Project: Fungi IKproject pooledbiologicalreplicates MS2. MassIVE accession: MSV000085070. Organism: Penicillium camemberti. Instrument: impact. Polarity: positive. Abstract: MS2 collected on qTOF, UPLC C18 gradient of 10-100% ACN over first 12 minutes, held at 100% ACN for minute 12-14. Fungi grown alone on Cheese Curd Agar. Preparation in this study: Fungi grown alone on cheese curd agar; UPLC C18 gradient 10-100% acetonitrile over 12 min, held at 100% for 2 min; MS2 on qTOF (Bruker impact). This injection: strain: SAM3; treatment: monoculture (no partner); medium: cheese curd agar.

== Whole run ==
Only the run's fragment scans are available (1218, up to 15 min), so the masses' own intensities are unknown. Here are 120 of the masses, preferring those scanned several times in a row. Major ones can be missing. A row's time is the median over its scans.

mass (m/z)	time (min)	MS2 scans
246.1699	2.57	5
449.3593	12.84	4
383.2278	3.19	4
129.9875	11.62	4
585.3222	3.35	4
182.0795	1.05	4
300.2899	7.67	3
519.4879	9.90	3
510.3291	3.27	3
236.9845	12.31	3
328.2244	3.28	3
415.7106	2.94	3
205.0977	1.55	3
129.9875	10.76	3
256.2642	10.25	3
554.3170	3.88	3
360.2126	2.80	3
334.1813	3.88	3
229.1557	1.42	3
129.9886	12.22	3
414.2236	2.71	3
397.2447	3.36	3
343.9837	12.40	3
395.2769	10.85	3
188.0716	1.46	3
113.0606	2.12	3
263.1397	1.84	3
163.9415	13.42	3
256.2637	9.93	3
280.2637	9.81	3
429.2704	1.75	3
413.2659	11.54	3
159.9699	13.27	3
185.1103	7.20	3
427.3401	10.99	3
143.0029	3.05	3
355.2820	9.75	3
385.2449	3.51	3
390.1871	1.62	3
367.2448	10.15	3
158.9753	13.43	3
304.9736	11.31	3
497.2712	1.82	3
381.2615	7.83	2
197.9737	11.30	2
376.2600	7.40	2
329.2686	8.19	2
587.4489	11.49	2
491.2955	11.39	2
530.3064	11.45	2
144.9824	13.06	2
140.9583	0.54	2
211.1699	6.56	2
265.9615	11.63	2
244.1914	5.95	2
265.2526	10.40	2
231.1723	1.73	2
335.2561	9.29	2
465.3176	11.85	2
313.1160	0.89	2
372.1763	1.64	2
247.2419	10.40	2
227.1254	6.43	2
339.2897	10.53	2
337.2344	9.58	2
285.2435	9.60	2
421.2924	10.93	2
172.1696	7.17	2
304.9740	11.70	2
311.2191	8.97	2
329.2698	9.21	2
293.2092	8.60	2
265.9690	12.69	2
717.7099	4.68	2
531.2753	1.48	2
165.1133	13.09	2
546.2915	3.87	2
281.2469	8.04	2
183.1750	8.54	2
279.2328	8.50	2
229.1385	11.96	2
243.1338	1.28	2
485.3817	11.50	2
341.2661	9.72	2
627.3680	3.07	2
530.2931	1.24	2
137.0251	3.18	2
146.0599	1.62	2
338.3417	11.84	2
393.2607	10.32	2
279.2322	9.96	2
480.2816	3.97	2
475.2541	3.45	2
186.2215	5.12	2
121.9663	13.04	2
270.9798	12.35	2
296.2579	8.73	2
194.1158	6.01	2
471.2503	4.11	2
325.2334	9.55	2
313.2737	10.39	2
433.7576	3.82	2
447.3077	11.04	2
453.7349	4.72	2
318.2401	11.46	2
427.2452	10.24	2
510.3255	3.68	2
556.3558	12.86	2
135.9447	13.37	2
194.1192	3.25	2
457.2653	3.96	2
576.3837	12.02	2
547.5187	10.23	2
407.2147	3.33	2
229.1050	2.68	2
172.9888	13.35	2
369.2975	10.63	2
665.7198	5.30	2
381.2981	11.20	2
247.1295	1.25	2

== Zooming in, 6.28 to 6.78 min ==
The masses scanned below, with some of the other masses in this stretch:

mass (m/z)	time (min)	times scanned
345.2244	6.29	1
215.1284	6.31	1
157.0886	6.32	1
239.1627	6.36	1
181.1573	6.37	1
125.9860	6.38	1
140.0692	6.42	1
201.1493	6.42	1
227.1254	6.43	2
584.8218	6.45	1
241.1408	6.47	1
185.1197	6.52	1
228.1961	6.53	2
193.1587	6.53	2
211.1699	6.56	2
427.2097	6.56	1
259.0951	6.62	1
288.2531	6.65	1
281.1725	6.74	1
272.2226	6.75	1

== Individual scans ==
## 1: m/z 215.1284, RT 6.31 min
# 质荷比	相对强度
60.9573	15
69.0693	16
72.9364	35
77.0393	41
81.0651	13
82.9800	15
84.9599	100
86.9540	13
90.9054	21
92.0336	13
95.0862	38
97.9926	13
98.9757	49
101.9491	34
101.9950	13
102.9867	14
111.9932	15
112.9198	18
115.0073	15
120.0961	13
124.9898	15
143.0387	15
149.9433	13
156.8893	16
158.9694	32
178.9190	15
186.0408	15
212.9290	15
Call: Ion formula probably C11H19O4+. The call may need more than this one scan. Much of the strong signal is not assigned to this ion.

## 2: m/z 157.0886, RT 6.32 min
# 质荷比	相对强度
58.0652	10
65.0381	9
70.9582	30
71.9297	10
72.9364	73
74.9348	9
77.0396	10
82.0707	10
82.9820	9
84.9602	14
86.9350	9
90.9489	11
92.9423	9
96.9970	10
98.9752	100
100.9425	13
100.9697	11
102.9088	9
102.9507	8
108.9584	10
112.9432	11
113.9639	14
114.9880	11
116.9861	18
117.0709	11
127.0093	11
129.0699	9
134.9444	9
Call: By mass alone: 129.0699 C10H9+, 117.0709 C9H9+.

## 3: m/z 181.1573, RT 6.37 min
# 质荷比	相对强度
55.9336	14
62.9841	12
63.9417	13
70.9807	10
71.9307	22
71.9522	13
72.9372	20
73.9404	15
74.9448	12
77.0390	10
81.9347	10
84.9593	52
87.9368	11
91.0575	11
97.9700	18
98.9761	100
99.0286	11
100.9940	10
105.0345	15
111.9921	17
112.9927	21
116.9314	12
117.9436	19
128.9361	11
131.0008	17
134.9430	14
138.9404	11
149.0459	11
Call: Unassigned.

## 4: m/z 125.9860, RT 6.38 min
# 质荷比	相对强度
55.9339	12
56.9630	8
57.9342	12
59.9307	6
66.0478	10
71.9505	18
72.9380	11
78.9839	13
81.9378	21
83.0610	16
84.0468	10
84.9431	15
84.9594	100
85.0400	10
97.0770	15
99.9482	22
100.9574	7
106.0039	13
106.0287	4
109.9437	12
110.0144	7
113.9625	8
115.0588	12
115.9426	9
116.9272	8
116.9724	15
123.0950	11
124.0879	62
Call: Unassigned.

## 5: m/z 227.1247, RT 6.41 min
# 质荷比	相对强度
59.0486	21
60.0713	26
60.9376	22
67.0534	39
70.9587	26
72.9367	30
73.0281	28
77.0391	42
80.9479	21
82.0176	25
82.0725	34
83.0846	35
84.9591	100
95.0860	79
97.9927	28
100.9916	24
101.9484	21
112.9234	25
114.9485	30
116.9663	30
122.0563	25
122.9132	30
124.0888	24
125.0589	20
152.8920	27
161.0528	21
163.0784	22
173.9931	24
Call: By mass alone: 73.0281 C3H5O2+, 59.0486 C3H7O+.

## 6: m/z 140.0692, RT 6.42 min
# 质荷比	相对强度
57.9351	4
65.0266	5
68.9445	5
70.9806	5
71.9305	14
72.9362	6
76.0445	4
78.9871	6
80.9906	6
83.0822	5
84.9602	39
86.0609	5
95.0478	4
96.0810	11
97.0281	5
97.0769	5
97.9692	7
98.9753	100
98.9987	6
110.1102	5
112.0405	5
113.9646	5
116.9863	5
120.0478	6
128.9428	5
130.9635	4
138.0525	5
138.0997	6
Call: By mass alone: 96.0810 C6H10N+, 86.0609 C4H8NO+.

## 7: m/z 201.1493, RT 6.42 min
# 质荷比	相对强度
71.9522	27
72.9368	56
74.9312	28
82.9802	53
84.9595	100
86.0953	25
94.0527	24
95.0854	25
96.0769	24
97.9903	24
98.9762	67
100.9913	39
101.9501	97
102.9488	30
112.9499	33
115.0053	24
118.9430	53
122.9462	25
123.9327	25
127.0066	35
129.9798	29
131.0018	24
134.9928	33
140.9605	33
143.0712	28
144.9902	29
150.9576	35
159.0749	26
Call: By mass alone: 143.0712 C7H11O3+, 95.0854 C7H11+.

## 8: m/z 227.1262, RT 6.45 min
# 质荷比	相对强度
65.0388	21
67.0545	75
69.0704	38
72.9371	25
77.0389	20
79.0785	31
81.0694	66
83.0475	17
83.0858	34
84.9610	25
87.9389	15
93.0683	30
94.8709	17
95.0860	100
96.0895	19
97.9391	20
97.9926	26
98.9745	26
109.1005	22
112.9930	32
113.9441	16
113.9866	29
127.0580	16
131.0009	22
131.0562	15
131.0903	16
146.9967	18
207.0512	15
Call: Ion formula probably C12H19O4+. The call may need more than this one scan. Much of the strong signal is not assigned to this ion.

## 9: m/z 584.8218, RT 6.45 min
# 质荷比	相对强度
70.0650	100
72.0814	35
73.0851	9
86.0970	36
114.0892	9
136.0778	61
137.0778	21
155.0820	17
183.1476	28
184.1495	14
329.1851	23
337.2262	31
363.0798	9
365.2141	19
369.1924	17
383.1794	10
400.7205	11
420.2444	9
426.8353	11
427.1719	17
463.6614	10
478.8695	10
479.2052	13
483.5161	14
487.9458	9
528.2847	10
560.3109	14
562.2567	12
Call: By mass alone: 86.0970 C5H12N+, 72.0814 C4H10N+, 70.0650 C4H8N+.

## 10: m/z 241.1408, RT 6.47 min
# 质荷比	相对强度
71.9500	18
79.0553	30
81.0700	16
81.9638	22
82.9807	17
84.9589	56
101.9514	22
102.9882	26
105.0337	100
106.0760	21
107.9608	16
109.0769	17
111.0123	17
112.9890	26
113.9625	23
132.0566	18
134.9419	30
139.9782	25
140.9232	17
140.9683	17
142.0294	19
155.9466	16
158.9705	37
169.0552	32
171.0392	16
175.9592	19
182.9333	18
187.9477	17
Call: No confident match or formula.

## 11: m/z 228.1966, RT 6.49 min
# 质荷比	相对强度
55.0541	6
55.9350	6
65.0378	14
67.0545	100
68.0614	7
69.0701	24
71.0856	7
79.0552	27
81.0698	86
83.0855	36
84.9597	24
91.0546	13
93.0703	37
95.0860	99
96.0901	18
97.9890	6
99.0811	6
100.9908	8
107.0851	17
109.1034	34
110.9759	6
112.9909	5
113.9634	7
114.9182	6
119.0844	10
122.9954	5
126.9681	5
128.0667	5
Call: C13H26NO2+; most likely C13H22O2 as [M+NH4]+. No structure assigned. (p = 0.84).
Annotated peaks: m/z 107.0851 C8H11+ | m/z 99.0811 C6H11O+ | m/z 95.0860 C7H11+ | m/z 93.0703 C7H9+ | m/z 91.0546 C7H7+ | m/z 83.0855 C6H11+ | m/z 81.0698 C6H9+ | m/z 79.0552 C6H7+ | m/z 71.0856 C5H11+ | m/z 69.0701 C5H9+ | m/z 67.0545 C5H7+ | m/z 65.0378 C5H5+ | m/z 55.0541 C4H7+

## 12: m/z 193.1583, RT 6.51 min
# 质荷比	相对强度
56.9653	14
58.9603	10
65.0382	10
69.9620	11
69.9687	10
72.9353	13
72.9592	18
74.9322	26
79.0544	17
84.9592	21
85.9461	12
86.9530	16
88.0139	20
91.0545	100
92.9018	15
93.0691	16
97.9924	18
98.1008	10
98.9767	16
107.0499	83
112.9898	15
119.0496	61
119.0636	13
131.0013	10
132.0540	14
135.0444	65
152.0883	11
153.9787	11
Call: C13H21O+; most likely C13H20O as [M+H]+. No structure assigned. Much of the strong signal is not assigned to this ion.

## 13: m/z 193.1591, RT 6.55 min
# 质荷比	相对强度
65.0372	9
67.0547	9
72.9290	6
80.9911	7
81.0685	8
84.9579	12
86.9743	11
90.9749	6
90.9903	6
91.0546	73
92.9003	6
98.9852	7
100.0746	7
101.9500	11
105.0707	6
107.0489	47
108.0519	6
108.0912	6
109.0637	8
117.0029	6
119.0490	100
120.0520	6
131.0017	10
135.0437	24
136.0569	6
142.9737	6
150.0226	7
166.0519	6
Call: C13H21O+; most likely C13H20O as [M+H]+. No structure assigned. Much of the strong signal is not assigned to this ion.

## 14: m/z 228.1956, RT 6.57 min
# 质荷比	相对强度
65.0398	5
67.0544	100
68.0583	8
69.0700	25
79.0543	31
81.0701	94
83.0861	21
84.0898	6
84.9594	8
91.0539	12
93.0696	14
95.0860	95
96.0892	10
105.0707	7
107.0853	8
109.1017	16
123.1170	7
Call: Ion formula C13H26NO2+; adduct and structure open. (p = 1.00).
Annotated peaks: m/z 123.1170 C9H15+ | m/z 109.1017 C8H13+ | m/z 107.0853 C8H11+ | m/z 105.0707 C8H9+ | m/z 95.0860 C7H11+ | m/z 93.0696 C7H9+ | m/z 91.0539 C7H7+ | m/z 83.0861 C6H11+ | m/z 81.0701 C6H9+ | m/z 79.0543 C6H7+ | m/z 69.0700 C5H9+ | m/z 67.0544 C5H7+ | m/z 65.0398 C5H5+

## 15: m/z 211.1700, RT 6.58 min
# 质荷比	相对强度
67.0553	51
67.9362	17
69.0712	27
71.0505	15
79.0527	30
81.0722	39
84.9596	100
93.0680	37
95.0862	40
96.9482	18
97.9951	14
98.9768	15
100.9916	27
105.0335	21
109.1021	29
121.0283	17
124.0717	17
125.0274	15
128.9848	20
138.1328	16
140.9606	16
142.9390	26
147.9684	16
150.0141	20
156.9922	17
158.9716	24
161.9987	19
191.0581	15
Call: By mass alone: 109.1021 C8H13+, 95.0862 C7H11+, 71.0505 C4H7O+, 69.0712 C5H9+, 67.0553 C5H7+.

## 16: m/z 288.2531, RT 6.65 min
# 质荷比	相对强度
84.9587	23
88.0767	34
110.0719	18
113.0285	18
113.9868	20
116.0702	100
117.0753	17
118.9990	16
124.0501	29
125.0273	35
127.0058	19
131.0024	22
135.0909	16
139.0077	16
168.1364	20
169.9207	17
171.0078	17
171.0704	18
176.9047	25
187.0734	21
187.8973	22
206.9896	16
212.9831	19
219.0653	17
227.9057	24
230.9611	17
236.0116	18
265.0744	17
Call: Ion formula probably C16H34NO3+. Much of the strong signal is not assigned to this ion.

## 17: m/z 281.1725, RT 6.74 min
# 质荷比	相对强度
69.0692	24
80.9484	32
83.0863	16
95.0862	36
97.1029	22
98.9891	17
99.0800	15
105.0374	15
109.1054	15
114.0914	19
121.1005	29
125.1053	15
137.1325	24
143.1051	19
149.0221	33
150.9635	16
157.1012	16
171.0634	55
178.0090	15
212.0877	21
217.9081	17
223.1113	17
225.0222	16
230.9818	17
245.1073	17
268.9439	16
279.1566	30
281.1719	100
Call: Tentatively Tetradecanedioic acid, O=C(O)CCCCCCCCCCCCC(=O)O or a related isomer (C14H26O4, [M+Na]+). Much of the strong signal is not assigned to this ion.

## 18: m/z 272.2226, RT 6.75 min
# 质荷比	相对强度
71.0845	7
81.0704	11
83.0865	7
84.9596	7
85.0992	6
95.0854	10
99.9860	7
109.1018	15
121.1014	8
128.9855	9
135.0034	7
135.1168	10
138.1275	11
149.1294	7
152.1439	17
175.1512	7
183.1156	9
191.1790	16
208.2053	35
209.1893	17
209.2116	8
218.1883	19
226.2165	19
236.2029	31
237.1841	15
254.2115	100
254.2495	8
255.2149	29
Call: C15H30NO3+; most likely C15H29NO3 as [M+H]+. No structure assigned. (p = 0.91).
Candidates for C15H29NO3 [M+H]+, with the chance of each: 15-amino-15-oxopentadecanoic acid, NC(=O)CCCCCCCCCCCCCC(=O)O (in silico), p=0.16 | not listed, p=0.84
Annotated peaks: m/z 254.2115 C15H28NO2+ | m/z 237.1841 C15H25O2+ | m/z 236.2029 C15H26NO+ | m/z 226.2165 C14H28NO+ | m/z 209.1893 C14H25O+ | m/z 208.2053 C14H26N+ | m/z 191.1790 C14H23+ | m/z 152.1439 C10H18N+ | m/z 138.1275 C9H16N+ | m/z 135.1168 C10H15+ | m/z 121.1014 C9H13+ | m/z 109.1018 C8H13+ | m/z 95.0854 C7H11+ | m/z 83.0865 C6H11+ | m/z 81.0704 C6H9+

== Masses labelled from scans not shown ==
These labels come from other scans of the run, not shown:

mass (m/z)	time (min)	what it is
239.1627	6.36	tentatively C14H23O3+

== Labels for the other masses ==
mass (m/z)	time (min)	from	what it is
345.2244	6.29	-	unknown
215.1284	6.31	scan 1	tentatively C11H19O4+ (the spectrum may be mixed)
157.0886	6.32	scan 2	unknown
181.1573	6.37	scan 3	unknown
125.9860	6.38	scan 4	unknown
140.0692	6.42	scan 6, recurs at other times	unknown (perhaps background, or a peak's tail)
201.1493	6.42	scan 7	unknown
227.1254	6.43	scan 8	tentatively C12H19O4+ (the spectrum may be mixed)
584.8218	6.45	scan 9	unknown
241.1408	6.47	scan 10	unknown
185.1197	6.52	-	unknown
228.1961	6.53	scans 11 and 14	probably C13H22O2 [M+NH4]+
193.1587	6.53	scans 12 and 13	probably C13H20O [M+H]+ (the spectrum may be mixed)
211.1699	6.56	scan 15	unknown
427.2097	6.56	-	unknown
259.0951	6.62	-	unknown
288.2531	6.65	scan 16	tentatively C16H34NO3+ (the spectrum may be mixed)
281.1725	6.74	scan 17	tentatively Tetradecanedioic acid or an isomer, C14H26O4 [M+Na]+ (the spectrum may be mixed)
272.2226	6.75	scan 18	probably C15H29NO3 [M+H]+